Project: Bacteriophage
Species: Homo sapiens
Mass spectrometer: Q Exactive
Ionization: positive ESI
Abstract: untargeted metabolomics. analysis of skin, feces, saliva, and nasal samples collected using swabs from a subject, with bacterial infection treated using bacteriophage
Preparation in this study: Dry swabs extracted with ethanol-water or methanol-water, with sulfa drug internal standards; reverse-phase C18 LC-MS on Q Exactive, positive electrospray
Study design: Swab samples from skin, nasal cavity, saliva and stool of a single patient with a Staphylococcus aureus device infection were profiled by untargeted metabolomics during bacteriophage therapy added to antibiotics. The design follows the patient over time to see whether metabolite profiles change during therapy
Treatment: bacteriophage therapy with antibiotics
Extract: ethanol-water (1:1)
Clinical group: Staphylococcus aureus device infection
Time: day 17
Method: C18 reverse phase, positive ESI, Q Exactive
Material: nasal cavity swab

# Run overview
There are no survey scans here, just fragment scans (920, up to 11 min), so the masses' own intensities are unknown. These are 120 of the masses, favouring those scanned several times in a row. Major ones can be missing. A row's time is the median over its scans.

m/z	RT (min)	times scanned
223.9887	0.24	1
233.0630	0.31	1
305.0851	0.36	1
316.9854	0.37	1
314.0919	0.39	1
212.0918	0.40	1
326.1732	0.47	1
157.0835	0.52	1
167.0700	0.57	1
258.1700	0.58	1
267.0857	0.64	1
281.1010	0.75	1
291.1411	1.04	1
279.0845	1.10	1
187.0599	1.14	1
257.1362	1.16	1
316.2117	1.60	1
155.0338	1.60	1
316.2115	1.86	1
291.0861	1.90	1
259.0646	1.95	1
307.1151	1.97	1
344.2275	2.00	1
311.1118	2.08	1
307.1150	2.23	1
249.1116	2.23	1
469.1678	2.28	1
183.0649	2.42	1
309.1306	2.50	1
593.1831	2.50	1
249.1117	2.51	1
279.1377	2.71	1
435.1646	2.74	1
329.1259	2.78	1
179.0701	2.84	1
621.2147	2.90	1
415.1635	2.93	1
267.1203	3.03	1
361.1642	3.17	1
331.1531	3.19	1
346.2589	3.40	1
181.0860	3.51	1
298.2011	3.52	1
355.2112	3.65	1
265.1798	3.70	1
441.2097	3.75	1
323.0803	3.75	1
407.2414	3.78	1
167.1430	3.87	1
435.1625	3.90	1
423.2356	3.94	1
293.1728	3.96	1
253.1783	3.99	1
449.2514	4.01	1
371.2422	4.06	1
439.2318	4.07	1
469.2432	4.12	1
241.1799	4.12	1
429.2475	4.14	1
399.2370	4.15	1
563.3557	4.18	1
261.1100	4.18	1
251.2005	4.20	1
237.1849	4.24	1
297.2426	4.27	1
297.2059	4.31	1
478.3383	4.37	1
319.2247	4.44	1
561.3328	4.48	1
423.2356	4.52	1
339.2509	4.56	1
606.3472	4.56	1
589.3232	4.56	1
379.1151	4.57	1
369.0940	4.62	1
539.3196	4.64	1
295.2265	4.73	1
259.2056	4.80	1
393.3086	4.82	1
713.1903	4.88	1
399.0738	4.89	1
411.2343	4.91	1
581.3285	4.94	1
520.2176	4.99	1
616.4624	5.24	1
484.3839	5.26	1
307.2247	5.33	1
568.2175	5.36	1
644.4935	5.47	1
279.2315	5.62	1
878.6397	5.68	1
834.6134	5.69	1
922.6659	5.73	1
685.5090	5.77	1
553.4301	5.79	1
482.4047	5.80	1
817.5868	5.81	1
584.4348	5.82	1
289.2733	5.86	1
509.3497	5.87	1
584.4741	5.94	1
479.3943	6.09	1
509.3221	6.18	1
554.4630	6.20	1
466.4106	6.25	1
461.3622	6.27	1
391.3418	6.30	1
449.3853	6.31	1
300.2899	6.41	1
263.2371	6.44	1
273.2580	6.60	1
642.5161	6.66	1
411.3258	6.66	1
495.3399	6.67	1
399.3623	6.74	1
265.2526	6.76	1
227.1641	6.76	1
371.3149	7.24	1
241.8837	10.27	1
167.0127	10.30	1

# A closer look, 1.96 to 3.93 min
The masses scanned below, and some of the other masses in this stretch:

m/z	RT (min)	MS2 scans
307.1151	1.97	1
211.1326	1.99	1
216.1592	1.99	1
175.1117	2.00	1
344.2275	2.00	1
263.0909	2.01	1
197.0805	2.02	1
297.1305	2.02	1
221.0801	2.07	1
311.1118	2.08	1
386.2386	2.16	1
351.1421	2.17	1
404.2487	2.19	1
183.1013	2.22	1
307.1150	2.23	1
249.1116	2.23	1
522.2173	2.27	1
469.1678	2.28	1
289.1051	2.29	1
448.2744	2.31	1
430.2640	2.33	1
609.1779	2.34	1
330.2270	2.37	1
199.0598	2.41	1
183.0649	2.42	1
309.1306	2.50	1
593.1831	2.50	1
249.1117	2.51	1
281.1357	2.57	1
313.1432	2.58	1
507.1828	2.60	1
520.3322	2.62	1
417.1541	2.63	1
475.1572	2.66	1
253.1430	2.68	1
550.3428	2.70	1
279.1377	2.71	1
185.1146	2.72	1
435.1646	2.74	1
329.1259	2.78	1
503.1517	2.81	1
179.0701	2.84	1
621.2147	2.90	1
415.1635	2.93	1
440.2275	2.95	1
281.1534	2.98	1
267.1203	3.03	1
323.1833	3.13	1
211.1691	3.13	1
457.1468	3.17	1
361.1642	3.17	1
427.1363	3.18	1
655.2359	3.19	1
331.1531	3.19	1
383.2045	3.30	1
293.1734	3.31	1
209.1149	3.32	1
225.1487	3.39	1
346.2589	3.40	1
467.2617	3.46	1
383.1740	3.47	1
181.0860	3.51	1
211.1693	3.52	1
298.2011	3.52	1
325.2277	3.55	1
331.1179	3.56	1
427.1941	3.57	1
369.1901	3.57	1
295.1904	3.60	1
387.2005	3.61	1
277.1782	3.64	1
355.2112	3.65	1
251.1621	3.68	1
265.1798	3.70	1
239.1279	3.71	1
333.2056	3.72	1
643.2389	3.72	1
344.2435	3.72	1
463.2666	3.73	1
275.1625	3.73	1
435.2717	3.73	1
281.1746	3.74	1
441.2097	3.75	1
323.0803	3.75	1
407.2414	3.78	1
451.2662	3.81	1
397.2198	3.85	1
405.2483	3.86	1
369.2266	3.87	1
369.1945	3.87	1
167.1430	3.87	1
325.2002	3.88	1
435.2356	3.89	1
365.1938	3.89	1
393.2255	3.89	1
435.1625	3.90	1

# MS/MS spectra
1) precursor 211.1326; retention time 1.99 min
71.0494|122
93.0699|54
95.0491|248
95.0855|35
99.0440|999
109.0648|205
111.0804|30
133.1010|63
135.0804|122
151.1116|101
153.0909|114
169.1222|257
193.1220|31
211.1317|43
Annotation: Ion formula C12H19O3+; adduct and structure open.
Peak formulas, by exact mass: 71.0494 C4H7O+ (C8H12O2 lost) | 93.0699 C7H9+ (C5H10O3 lost) | 95.0491 C6H7O+ (C6H12O2 lost) | 99.0440 C5H7O2+ (C7H12O lost) | 109.0648 C7H9O+ (C5H10O2 lost) | 133.1010 C10H13+ (C2H6O3 lost) | 135.0804 C9H11O+ (C3H8O2 lost) | 151.1116 C10H15O+ (C2H4O2 lost) | 153.0909 C9H13O2+ (C3H6O lost) | 169.1222 C10H17O2+ (C2H2O lost) | 211.1317 C12H19O3+ precursor

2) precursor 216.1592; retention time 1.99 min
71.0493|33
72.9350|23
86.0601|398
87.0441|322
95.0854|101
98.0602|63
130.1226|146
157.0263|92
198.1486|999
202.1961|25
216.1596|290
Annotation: Ion C11H22NO3+, likely [M+H]+ of C11H21NO3; structure open.
Peak formulas, by exact mass: 86.0601 C4H8NO+ (C7H14O2 lost) | 87.0441 C4H7O2+ (C7H15NO lost) | 95.0854 C7H11+ (C4H11NO3 lost) | 98.0602 C5H8NO+ (C6H14O2 lost) | 130.1226 C7H16NO+ (C4H6O2 lost) | 198.1486 C11H20NO2+ (H2O lost) | 216.1596 C11H22NO3+ precursor

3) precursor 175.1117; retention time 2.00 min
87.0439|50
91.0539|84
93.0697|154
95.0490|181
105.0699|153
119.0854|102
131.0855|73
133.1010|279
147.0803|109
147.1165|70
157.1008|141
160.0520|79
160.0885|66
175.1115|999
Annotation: Ion formula C12H15O+; adduct and structure open.
Peak formulas, by exact mass: 91.0539 C7H7+ (C5H8O lost) | 93.0697 C7H9+ (C5H6O lost) | 95.0490 C6H7O+ (C6H8 lost) | 105.0699 C8H9+ (C4H6O lost) | 119.0854 C9H11+ (C3H4O lost) | 131.0855 C10H11+ (C2H4O lost) | 133.1010 C10H13+ (C2H2O lost) | 147.0803 C10H11O+ (C2H4 lost) | 147.1165 C11H15+ (CO lost) | 157.1008 C12H13+ (H2O lost) | 160.0885 C11H12O+• | 175.1115 C12H15O+ precursor

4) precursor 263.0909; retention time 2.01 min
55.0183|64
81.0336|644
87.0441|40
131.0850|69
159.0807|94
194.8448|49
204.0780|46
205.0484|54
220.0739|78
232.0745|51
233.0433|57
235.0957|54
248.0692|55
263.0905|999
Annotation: Ion formula C14H15O5+; adduct and structure open.
Peak formulas, by exact mass: 55.0183 C3H3O+ | 81.0336 C5H5O+ (C9H10O4 lost) | 87.0441 C4H7O2+ (C10H8O3 lost) | 131.0850 C10H11+ (C4H4O5 lost) | 159.0807 C11H11O+ (C3H4O4 lost) | 220.0739 C12H12O4+• | 235.0957 C13H15O4+ (CO lost) | 263.0905 C14H15O5+ precursor
Structure candidates for C14H14O5 [M+H]+, most likely first: 0.07 5-[(3,4,5-trimethoxyphenyl)methylidene]furan-2-one, COc1cc(C=C2C=CC(=O)O2)cc(OC)c1OC | 0.07 5-(2,4,6-trimethoxyphenyl)furan-2-carbaldehyde, COc1cc(OC)c(-c2ccc(C=O)o2)c(OC)c1 | 0.86 other

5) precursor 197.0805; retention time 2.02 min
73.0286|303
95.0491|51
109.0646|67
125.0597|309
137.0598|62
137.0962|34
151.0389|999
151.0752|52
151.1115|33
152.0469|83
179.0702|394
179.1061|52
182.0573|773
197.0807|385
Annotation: Ion formula C10H13O4+; adduct and structure open.
Peak formulas, by exact mass: 73.0286 C3H5O2+ (C7H8O2 lost) | 95.0491 C6H7O+ (C4H6O3 lost) | 109.0646 C7H9O+ (C3H4O3 lost) | 125.0597 C7H9O2+ (C3H4O2 lost) | 137.0598 C8H9O2+ (C2H4O2 lost) | 151.0389 C8H7O3+ (C2H6O lost) | 151.0752 C9H11O2+ (CH2O2 lost) | 179.0702 C10H11O3+ (H2O lost) | 182.0573 C9H10O4+• | 197.0807 C10H13O4+ precursor

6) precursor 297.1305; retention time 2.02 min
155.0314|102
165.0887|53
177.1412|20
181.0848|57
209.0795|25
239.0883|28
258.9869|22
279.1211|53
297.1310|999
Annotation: Ion C13H22NaO6+, likely [M+Na]+ of C13H22O6; structure open.
Peak formulas, by exact mass: 155.0314 C5H8NaO4+ (C8H14O2 lost) | 165.0887 C8H14NaO2+ (C5H8O4 lost) | 239.0883 C10H16NaO5+ (C3H6O lost) | 279.1211 C13H20NaO5+ (H2O lost) | 297.1310 C13H22NaO6+ precursor

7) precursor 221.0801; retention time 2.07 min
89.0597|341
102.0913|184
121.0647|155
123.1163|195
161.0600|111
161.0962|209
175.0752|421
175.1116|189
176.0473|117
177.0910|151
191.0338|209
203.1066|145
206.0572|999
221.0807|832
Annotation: Ion C12H13O4+, likely [M+H]+ of C12H12O4; structure open.
Peak formulas, by exact mass: 89.0597 C4H9O2+ (C8H4O2 lost) | 121.0647 C8H9O+ (C4H4O3 lost) | 161.0600 C10H9O2+ (C2H4O2 lost) | 175.0752 C11H11O2+ (CH2O2 lost) | 176.0473 C10H8O3+• | 177.0910 C11H13O2+ (CO2 lost) | 191.0338 C10H7O4+ (C2H6 lost) | 206.0572 C11H10O4+• | 221.0807 C12H13O4+ precursor

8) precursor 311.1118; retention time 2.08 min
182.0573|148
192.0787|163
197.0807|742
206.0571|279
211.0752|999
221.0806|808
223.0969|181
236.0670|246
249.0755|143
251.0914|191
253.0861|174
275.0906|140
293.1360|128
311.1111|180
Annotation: Ion formula probably C15H19O7+.
Peak formulas, by exact mass: 182.0573 C9H10O4+• | 192.0787 C11H12O3+• | 197.0807 C10H13O4+ (C5H6O3 lost) | 206.0571 C11H10O4+• | 211.0752 C14H11O2+ | 221.0806 C12H13O4+ (C3H6O3 lost) | 223.0969 C12H15O4+ (C3H4O3 lost) | 236.0670 C12H12O5+• | 249.0755 C13H13O5+ (C2H6O2 lost) | 251.0914 C13H15O5+ (C2H4O2 lost) | 275.0906 C15H15O5+ (2 H2O lost) | 311.1111 C15H19O7+ precursor

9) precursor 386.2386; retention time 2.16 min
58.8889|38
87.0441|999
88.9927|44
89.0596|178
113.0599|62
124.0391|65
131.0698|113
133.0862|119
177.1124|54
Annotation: Ion C16H36NO9+, likely [M+NH4]+ of C16H32O9; structure open.
Peak formulas, by exact mass: 87.0441 C4H7O2+ | 89.0596 C4H9O2+ | 113.0599 C6H9O2+ | 131.0698 C6H11O3+ | 133.0862 C6H13O3+ | 177.1124 C8H17O4+
Structure candidates for C16H32O9 [M+NH4]+, most likely first: 0.07 CC(=O)OCCOCCOCCOCCOCCOCCOCCO (in silico) | 0.03 COC(=O)CCOCCOCCOCCOCCOCCOCCO | 0.90 other

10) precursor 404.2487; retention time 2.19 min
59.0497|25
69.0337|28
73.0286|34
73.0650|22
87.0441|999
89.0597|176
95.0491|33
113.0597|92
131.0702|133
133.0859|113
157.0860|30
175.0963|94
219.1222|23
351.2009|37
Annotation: Ion formula C16H38NO10+; adduct and structure open. Another ion of the same compound would help confirm this.
Peak formulas, by exact mass: 87.0441 C4H7O2+ | 89.0597 C4H9O2+ | 113.0597 C6H9O2+ | 131.0702 C6H11O3+ | 133.0859 C6H13O3+ | 175.0963 C8H15O4+

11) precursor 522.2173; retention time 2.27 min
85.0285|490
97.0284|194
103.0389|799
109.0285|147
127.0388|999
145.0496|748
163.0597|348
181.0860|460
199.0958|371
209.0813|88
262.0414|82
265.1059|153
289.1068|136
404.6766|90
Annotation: Ion C22H36NO13+, likely [M+NH4]+ of C22H32O13; structure open.
Peak formulas, by exact mass: 85.0285 C4H5O2+ | 97.0284 C5H5O2+ | 103.0389 C4H7O3+ | 109.0285 C6H5O2+ | 127.0388 C6H7O3+ | 145.0496 C6H9O4+ | 163.0597 C6H11O5+ | 181.0860 C10H13O3+ | 199.0958 C10H15O4+ | 209.0813 C11H13O4+

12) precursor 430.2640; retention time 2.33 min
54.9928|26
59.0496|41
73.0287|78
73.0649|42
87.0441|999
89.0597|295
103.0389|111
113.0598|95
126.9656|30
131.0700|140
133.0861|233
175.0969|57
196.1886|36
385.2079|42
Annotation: Ion C18H40NO10+, likely [M+NH4]+ of C18H36O10; structure open.
Peak formulas, by exact mass: 59.0496 C3H7O+ | 73.0287 C3H5O2+ | 73.0649 C4H9O+ | 87.0441 C4H7O2+ | 89.0597 C4H9O2+ | 103.0389 C4H7O3+ | 113.0598 C6H9O2+ | 131.0700 C6H11O3+ | 133.0861 C6H13O3+ | 175.0969 C8H15O4+ | 385.2079 C16H33O10+ (C2H7N lost)
Structure candidates for C18H36O10 [M+NH4]+, most likely first: 0.19 CC(=O)OCCOCCOCCOCCOCCOCCOCCOCCO (in silico) | 0.04 OCCOCCOCCOC=COCCOCCOCCOCCOCCO | 0.77 other

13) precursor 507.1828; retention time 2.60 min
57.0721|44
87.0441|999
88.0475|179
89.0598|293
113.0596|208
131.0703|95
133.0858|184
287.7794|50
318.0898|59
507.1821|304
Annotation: Fragments with one fitting formula: 133.0858 C6H13O3+, 131.0703 C6H11O3+, 113.0596 C6H9O2+, 89.0598 C4H9O2+, 87.0441 C4H7O2+. Possible markers: 133.0858 (polyethylene glycol unit), 89.0598 (polyethylene glycol unit). Ranked ion formulas (unconfirmed): C20H31N2O13+, score 0.32. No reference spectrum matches.

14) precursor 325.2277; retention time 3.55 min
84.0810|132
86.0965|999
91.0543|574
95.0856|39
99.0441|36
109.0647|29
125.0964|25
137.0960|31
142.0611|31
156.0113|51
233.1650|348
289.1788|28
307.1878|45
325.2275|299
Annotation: Formula C21H29N2O, ion [M]+. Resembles Denatonium (CC[N+](CC)(CC(=O)Nc1c(C)cccc1C)Cc1ccccc1) but not peak for peak; possibly an isomer. Class: Organic acids and derivatives / Carboxylic acids and derivatives.
Peak formulas, by exact mass: 84.0810 C5H10N+ | 86.0965 C5H12N+ | 91.0543 C7H7+ | 233.1650 C14H21N2O+ (C7H8 lost) | 325.2275 C21H29N2O+ precursor

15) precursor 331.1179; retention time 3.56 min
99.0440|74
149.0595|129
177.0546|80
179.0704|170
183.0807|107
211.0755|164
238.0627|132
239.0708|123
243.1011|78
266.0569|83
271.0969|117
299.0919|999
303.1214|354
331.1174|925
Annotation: Ion C18H19O6+, likely [M+H]+ of C18H18O6; structure open.
Peak formulas, by exact mass: 99.0440 C5H7O2+ | 149.0595 C9H9O2+ (C9H10O4 lost) | 177.0546 C10H9O3+ (C8H10O3 lost) | 179.0704 C10H11O3+ (C8H8O3 lost) | 183.0807 C13H11O+ (C5H8O5 lost) | 211.0755 C14H11O2+ (C4H8O4 lost) | 238.0627 C15H10O3+• | 239.0708 C15H11O3+ (C3H8O3 lost) | 243.1011 C15H15O3+ (C3H4O3 lost) | 271.0969 C16H15O4+ (C2H4O2 lost) | 299.0919 C17H15O5+ (CH4O lost) | 331.1174 C18H19O6+ precursor

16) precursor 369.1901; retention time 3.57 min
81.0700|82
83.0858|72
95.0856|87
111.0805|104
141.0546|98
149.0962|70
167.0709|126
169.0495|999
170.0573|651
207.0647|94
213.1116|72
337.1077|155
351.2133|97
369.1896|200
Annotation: Ion formula probably C19H29O7+.
Peak formulas, by exact mass: 81.0700 C6H9+ | 83.0858 C6H11+ | 95.0856 C7H11+ | 111.0805 C7H11O+ | 141.0546 C7H9O3+ | 149.0962 C10H13O+ | 167.0709 C9H11O3+ | 169.0495 C8H9O4+ | 170.0573 C8H10O4+• | 207.0647 C11H11O4+ (C8H18O3 lost) | 213.1116 C11H17O4+ (C8H12O3 lost) | 369.1896 C19H29O7+ precursor

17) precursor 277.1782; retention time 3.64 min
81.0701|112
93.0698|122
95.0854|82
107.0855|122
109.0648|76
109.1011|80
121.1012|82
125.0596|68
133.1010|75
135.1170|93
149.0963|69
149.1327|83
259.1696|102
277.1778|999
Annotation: Ion formula C15H26NaO3+; adduct and structure open.
Peak formulas, by exact mass: 81.0701 C6H9+ (C9H17NaO3 lost) | 93.0698 C7H9+ (C8H17NaO3 lost) | 95.0854 C7H11+ (C8H15NaO3 lost) | 107.0855 C8H11+ (C7H15NaO3 lost) | 109.0648 C7H9O+ (C8H17NaO2 lost) | 109.1011 C8H13+ (C7H13NaO3 lost) | 121.1012 C9H13+ (C6H13NaO3 lost) | 125.0596 C7H9O2+ (C8H17NaO lost) | 133.1010 C10H13+ | 135.1170 C10H15+ (C5H11NaO3 lost) | 149.0963 C10H13O+ | 149.1327 C11H17+ (C4H9NaO3 lost) | 277.1778 C15H26NaO3+ precursor

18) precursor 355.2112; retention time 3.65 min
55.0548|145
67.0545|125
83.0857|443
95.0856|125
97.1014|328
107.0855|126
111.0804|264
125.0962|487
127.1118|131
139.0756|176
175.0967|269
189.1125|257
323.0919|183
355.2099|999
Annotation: Ion formula probably C19H31O6+.
Peak formulas, by exact mass: 55.0548 C4H7+ | 67.0545 C5H7+ | 83.0857 C6H11+ | 95.0856 C7H11+ | 97.1014 C7H13+ | 107.0855 C8H11+ | 111.0804 C7H11O+ | 125.0962 C8H13O+ | 127.1118 C8H15O+ | 139.0756 C8H11O2+ | 175.0967 C8H15O4+ (C11H16O2 lost) | 189.1125 C9H17O4+ (C10H14O2 lost) | 355.2099 C19H31O6+ precursor

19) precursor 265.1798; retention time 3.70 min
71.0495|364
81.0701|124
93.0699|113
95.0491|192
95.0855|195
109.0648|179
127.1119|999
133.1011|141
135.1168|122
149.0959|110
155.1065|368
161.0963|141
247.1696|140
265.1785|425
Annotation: Ion formula C16H25O3+; adduct and structure open.
Peak formulas, by exact mass: 71.0495 C4H7O+ (C12H18O2 lost) | 81.0701 C6H9+ (C10H16O3 lost) | 93.0699 C7H9+ (C9H16O3 lost) | 95.0491 C6H7O+ (C10H18O2 lost) | 95.0855 C7H11+ (C9H14O3 lost) | 109.0648 C7H9O+ (C9H16O2 lost) | 127.1119 C8H15O+ (C8H10O2 lost) | 133.1011 C10H13+ (C6H12O3 lost) | 135.1168 C10H15+ (C6H10O3 lost) | 149.0959 C10H13O+ (C6H12O2 lost) | 155.1065 C9H15O2+ (C7H10O lost) | 161.0963 C11H13O+ (C5H12O2 lost) | 247.1696 C16H23O2+ (H2O lost) | 265.1785 C16H25O3+ precursor

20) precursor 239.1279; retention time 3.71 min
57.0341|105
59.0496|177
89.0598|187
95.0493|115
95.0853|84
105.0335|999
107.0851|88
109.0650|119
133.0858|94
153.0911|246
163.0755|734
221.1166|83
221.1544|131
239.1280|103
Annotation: Ion formula C13H19O4+; adduct and structure open. Class: Benzene and substituted derivatives.
Peak formulas, by exact mass: 57.0341 C3H5O+ (C10H14O3 lost) | 59.0496 C3H7O+ (C10H12O3 lost) | 89.0598 C4H9O2+ (C9H10O2 lost) | 95.0493 C6H7O+ (C7H12O3 lost) | 95.0853 C7H11+ (C6H8O4 lost) | 105.0335 C7H5O+ (C6H14O3 lost) | 107.0851 C8H11+ (C5H8O4 lost) | 109.0650 C7H9O+ (C6H10O3 lost) | 133.0858 C6H13O3+ (C7H6O lost) | 153.0911 C9H13O2+ (C4H6O2 lost) | 163.0755 C10H11O2+ (C3H8O2 lost) | 221.1166 C13H17O3+ (H2O lost) | 239.1280 C13H19O4+ precursor

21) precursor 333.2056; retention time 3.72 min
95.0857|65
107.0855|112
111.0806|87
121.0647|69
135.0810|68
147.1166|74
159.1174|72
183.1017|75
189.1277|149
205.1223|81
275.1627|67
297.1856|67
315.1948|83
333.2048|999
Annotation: Ion formula C20H29O4+; adduct and structure open.
Peak formulas, by exact mass: 95.0857 C7H11+ | 107.0855 C8H11+ | 111.0806 C7H11O+ | 121.0647 C8H9O+ | 135.0810 C9H11O+ (C11H18O3 lost) | 147.1166 C11H15+ (C9H14O4 lost) | 159.1174 C12H15+ (C8H14O4 lost) | 183.1017 C10H15O3+ (C10H14O lost) | 189.1277 C13H17O+ (C7H12O3 lost) | 205.1223 C13H17O2+ (C7H12O2 lost) | 297.1856 C20H25O2+ (2 H2O lost) | 315.1948 C20H27O3+ (H2O lost) | 333.2048 C20H29O4+ precursor

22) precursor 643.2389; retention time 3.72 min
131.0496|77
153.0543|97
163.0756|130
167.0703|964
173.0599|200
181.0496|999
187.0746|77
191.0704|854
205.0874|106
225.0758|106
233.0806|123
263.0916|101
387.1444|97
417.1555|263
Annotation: Ion C33H39O13+, likely [M+H]+ of C33H38O13; structure open. Class: Furanoid lignans.
Peak formulas, by exact mass: 131.0496 C9H7O+ | 153.0543 C8H9O3+ | 163.0756 C10H11O2+ | 167.0703 C9H11O3+ | 173.0599 C11H9O2+ | 181.0496 C9H9O4+ | 187.0746 C12H11O2+ | 191.0704 C11H11O3+ | 225.0758 C11H13O5+ | 233.0806 C13H13O4+ | 263.0916 C14H15O5+ | 387.1444 C21H23O7+ | 417.1555 C22H25O8+

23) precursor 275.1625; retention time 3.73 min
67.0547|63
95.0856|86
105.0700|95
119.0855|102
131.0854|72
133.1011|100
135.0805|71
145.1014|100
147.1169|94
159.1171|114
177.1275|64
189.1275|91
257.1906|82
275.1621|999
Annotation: Ion formula probably C15H24NaO3+.
Peak formulas, by exact mass: 67.0547 C5H7+ | 95.0856 C7H11+ (C8H13NaO3 lost) | 105.0700 C8H9+ (C7H15NaO3 lost) | 119.0855 C9H11+ (C6H13NaO3 lost) | 131.0854 C10H11+ | 133.1011 C10H13+ (C5H11NaO3 lost) | 135.0805 C9H11O+ (C6H13NaO2 lost) | 145.1014 C11H13+ | 147.1169 C11H15+ (C4H9NaO3 lost) | 159.1171 C12H15+ | 177.1275 C12H17O+ (C3H7NaO2 lost) | 189.1275 C13H17O+ | 275.1621 C15H24NaO3+ precursor

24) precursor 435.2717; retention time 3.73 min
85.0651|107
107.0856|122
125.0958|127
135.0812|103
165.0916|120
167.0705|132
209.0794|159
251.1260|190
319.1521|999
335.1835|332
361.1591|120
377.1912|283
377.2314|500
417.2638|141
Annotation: Fragments with one fitting formula: 167.0705 C9H11O3+, 165.0916 C10H13O2+, 125.0958 C8H13O+, 107.0856 C8H11+, 85.0651 C5H9O+. Formula: undetermined. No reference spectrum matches.

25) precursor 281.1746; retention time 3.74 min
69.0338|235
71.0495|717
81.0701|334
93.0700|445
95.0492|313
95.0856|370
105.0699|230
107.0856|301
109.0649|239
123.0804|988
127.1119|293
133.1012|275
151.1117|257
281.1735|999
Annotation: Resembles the [M+H]+ spectrum of Jasmonic acid (CCC=CCC1C(=O)CCC1CC(=O)O, m/z 211.1329); the precursor differs by +C4H6O. 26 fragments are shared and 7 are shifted. Ion C16H25O4+, neutral C16H24O4. The formula is firmer than the structure.
Peak formulas, by exact mass: 69.0338 C4H5O+ | 71.0495 C4H7O+ | 81.0701 C6H9+ | 93.0700 C7H9+ (C9H16O4 lost) | 95.0492 C6H7O+ (C10H18O3 lost) | 95.0856 C7H11+ (C9H14O4 lost) | 105.0699 C8H9+ (C8H16O4 lost) | 107.0856 C8H11+ (C8H14O4 lost) | 109.0649 C7H9O+ (C9H16O3 lost) | 123.0804 C8H11O+ (C8H14O3 lost) | 127.1119 C8H15O+ (C8H10O3 lost) | 133.1012 C10H13+ (C6H12O4 lost) | 151.1117 C10H15O+ (C6H10O3 lost) | 281.1735 C16H25O4+ precursor

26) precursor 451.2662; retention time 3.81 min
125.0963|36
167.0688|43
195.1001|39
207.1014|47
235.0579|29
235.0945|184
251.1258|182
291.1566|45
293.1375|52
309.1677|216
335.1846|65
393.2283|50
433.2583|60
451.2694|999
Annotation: Fragments with one fitting formula: 125.0963 C8H13O+. Formula: undetermined. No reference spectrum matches.

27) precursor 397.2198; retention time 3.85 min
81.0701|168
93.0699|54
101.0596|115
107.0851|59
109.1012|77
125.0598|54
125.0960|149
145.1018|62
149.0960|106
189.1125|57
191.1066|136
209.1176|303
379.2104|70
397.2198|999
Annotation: Precursor loses H2O to 379.2104. Ranked ion formulas (unconfirmed): C19H34NaO7+, score 0.71. Top candidate: [M+Na]+ of C19H34O7. Under C19H34NaO7+: assigned product ions: 379.2104 C19H32NaO6+, 209.1176 C12H17O3+, 191.1066 C12H15O2+, 189.1125 C9H17O4+, 149.0960 C10H13O+, 145.1018 C11H13+, 125.0960 C8H13O+, 125.0598 C7H9O2+, 109.1012 C8H13+, 107.0851 C8H11+, 101.0596 C5H9O2+, 93.0699 C7H9+, 81.0701 C6H9+. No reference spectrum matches.

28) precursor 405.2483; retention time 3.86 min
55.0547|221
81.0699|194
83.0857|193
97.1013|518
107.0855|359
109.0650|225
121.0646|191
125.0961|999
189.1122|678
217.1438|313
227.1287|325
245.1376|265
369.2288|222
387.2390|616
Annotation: Ion formula probably C20H37O8+.
Peak formulas, by exact mass: 55.0547 C4H7+ | 81.0699 C6H9+ | 83.0857 C6H11+ | 97.1013 C7H13+ | 107.0855 C8H11+ | 109.0650 C7H9O+ | 121.0646 C8H9O+ | 125.0961 C8H13O+ | 189.1122 C9H17O4+ | 217.1438 C11H21O4+ (C9H16O4 lost) | 227.1287 C12H19O4+ (C8H18O4 lost) | 245.1376 C12H21O5+ (C8H16O3 lost) | 387.2390 C20H35O7+ (H2O lost)

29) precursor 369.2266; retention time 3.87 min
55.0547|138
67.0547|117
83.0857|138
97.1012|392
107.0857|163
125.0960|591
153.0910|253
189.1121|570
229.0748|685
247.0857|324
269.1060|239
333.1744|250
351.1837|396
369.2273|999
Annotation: Ion C20H33O6+, likely [M+H]+ of C20H32O6; structure open. Another ion of the same compound would help confirm this.
Peak formulas, by exact mass: 55.0547 C4H7+ | 67.0547 C5H7+ | 83.0857 C6H11+ | 97.1012 C7H13+ | 107.0857 C8H11+ | 125.0960 C8H13O+ | 153.0910 C9H13O2+ | 189.1121 C9H17O4+ (C11H16O2 lost) | 369.2273 C20H33O6+ precursor

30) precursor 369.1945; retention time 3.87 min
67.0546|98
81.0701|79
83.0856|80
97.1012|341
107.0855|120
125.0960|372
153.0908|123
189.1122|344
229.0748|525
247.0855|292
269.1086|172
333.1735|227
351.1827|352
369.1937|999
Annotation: Precursor loses 2 H2O to 333.1735. Fragments with one fitting formula: 125.0960 C8H13O+, 107.0855 C8H11+, 97.1012 C7H13+, 83.0856 C6H11+, 81.0701 C6H9+, 67.0546 C5H7+. Ranked ion formulas (unconfirmed): C16H33O7S+, score 0.14. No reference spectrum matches.

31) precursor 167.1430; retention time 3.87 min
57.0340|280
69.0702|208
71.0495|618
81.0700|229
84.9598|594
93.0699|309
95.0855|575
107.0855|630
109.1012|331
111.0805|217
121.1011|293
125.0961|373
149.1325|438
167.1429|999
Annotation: Ion C11H19O+, likely [M+H]+ of C11H18O; structure open.
Peak formulas, by exact mass: 57.0340 C3H5O+ (C8H14 lost) | 69.0702 C5H9+ (C6H10O lost) | 71.0495 C4H7O+ (C7H12 lost) | 81.0700 C6H9+ (C5H10O lost) | 93.0699 C7H9+ (C4H10O lost) | 95.0855 C7H11+ (C4H8O lost) | 107.0855 C8H11+ (C3H8O lost) | 109.1012 C8H13+ (C3H6O lost) | 111.0805 C7H11O+ (C4H8 lost) | 121.1011 C9H13+ (C2H6O lost) | 125.0961 C8H13O+ (C3H6 lost) | 149.1325 C11H17+ (H2O lost) | 167.1429 C11H19O+ precursor

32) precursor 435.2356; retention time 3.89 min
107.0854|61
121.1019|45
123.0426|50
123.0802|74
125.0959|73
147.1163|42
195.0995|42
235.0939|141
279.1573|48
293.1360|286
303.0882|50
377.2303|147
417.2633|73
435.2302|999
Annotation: Ion formula probably C22H36NaO7+.
Peak formulas, by exact mass: 107.0854 C8H11+ | 121.1019 C9H13+ | 123.0426 C5H8NaO2+ | 123.0802 C8H11O+ | 125.0959 C8H13O+ | 147.1163 C11H15+ | 195.0995 C9H16NaO3+ | 235.0939 C11H16NaO4+ | 279.1573 C14H24NaO4+ (C8H12O3 lost) | 293.1360 C14H22NaO5+ (C8H14O2 lost) | 377.2303 C20H34NaO5+ (C2H2O2 lost) | 435.2302 C22H36NaO7+ precursor
Structure candidates for C22H36O7 [M+Na]+, most likely first: 0.08 Phomol, CCCCCC1OC(=O)CC(O)C(O)C=CC(O)C1OC(=O)C(C)=CC(C)CC | 0.04 CCC1(C)CC(=O)C2(O)C(C)(O1)C(OC(C)=O)C(O)C1C(C)(C)CCC(O)C12C | 0.88 other

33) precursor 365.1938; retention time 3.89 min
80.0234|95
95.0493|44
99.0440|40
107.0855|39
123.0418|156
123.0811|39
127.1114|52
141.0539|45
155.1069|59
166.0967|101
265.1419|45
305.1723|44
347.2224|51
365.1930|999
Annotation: Ion C18H30NaO6+, likely [M+Na]+ of C18H30O6; structure open. This scan alone may not settle the call.
Peak formulas, by exact mass: 95.0493 C6H7O+ | 99.0440 C5H7O2+ | 107.0855 C8H11+ | 123.0418 C5H8NaO2+ | 123.0811 C8H11O+ | 127.1114 C8H15O+ | 141.0539 C7H9O3+ | 155.1069 C9H15O2+ | 265.1419 C13H22NaO4+ (C5H8O2 lost) | 305.1723 C16H26NaO4+ (C2H4O2 lost) | 365.1930 C18H30NaO6+ precursor

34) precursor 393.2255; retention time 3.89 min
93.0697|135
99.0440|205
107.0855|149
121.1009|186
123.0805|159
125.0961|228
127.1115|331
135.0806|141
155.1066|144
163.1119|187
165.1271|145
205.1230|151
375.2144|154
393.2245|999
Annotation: Ion formula probably C20H34NaO6+. Another ion of the same compound would help confirm this.
Peak formulas, by exact mass: 93.0697 C7H9+ | 99.0440 C5H7O2+ | 107.0855 C8H11+ | 121.1009 C9H13+ | 123.0805 C8H11O+ | 125.0961 C8H13O+ | 127.1115 C8H15O+ | 135.0806 C9H11O+ | 155.1066 C9H15O2+ | 163.1119 C11H15O+ | 165.1271 C11H17O+ | 205.1230 C13H17O2+ | 375.2144 C20H32NaO5+ (H2O lost) | 393.2245 C20H34NaO6+ precursor

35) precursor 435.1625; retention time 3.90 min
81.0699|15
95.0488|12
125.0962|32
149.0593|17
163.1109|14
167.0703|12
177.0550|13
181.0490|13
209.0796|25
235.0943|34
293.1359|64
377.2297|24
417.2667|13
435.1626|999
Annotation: Ion formula probably C20H28NaO9+.
Peak formulas, by exact mass: 81.0699 C6H9+ | 95.0488 C6H7O+ | 125.0962 C8H13O+ | 149.0593 C9H9O2+ | 163.1109 C11H15O+ | 167.0703 C9H11O3+ | 177.0550 C10H9O3+ | 181.0490 C9H9O4+ | 235.0943 C11H16NaO4+ | 293.1359 C14H22NaO5+ (C6H6O4 lost) | 435.1626 C20H28NaO9+ precursor

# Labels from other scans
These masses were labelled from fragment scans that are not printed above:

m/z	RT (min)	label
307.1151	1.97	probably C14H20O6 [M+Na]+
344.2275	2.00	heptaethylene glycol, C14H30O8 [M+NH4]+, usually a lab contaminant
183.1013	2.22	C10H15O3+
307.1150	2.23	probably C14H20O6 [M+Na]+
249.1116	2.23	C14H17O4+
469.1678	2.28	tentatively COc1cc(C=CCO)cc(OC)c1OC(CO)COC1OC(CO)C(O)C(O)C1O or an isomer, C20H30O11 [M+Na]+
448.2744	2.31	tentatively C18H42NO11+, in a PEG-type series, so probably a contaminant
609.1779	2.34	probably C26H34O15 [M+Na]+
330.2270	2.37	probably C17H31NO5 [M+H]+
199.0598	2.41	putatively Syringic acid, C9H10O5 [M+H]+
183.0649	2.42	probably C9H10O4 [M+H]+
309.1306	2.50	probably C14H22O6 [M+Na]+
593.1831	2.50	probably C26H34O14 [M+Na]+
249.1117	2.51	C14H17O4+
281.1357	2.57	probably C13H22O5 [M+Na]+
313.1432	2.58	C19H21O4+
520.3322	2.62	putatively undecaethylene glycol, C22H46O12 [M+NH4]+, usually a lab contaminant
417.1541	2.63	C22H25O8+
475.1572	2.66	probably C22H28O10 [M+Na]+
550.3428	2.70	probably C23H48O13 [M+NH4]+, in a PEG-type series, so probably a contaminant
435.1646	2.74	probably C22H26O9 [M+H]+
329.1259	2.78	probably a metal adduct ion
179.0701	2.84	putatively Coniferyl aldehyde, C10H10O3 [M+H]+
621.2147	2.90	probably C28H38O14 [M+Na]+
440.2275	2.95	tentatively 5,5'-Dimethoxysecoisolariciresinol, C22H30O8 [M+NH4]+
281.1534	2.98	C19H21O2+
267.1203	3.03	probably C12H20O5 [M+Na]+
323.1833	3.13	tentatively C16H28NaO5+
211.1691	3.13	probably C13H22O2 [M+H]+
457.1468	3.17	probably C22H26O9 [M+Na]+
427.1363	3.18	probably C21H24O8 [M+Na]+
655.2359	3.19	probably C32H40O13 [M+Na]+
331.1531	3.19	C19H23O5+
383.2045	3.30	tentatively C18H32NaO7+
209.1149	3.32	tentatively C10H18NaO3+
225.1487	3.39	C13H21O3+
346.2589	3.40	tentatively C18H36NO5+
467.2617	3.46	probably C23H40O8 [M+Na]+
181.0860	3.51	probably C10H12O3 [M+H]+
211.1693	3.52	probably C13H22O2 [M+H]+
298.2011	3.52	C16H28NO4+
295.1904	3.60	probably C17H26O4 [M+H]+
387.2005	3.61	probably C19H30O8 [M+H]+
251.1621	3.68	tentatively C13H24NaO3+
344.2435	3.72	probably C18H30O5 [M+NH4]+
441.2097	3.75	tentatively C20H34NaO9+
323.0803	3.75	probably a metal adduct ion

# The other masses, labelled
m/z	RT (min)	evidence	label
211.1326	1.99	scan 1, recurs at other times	C12H19O3+ (perhaps background, or a peak's tail)
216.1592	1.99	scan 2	probably C11H21NO3 [M+H]+
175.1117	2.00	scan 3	C12H15O+
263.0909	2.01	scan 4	C14H15O5+
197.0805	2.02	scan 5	C10H13O4+
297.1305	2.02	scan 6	probably C13H22O6 [M+Na]+
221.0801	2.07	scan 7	probably C12H12O4 [M+H]+
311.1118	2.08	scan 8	tentatively C15H19O7+
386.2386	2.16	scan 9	probably C16H32O9 [M+NH4]+
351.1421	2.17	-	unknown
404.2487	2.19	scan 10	probably C16H38NO10+, in a PEG-type series, so probably a contaminant
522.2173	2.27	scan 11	probably C22H32O13 [M+NH4]+
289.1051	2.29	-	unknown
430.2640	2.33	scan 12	probably C18H36O10 [M+NH4]+
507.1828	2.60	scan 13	unknown
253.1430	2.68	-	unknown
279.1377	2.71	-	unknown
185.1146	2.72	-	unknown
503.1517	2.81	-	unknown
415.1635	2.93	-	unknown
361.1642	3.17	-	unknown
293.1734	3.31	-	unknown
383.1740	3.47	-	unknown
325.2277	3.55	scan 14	tentatively Denatonium or an isomer, C21H29N2O [M]+, usually a lab contaminant
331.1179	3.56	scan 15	probably C18H18O6 [M+H]+
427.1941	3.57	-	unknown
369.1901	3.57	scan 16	tentatively C19H29O7+
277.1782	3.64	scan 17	C15H26NaO3+
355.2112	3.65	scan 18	tentatively C19H31O6+
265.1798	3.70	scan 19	C16H25O3+
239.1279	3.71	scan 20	C13H19O4+
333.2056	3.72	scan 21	C20H29O4+
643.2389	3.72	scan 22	probably C33H38O13 [M+H]+
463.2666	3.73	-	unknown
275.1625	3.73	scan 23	tentatively C15H24NaO3+
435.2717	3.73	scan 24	unknown
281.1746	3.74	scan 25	probably C16H24O4 [M+H]+
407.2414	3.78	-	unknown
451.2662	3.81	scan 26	unknown
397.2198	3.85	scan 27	unknown
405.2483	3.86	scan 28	tentatively C20H37O8+
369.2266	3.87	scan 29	probably C20H32O6 [M+H]+
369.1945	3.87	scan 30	unknown
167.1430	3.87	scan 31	probably C11H18O [M+H]+
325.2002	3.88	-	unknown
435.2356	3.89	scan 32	tentatively C22H36NaO7+
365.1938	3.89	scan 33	probably C18H30O6 [M+Na]+
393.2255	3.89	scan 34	tentatively C20H34NaO6+
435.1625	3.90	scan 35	tentatively C20H28NaO9+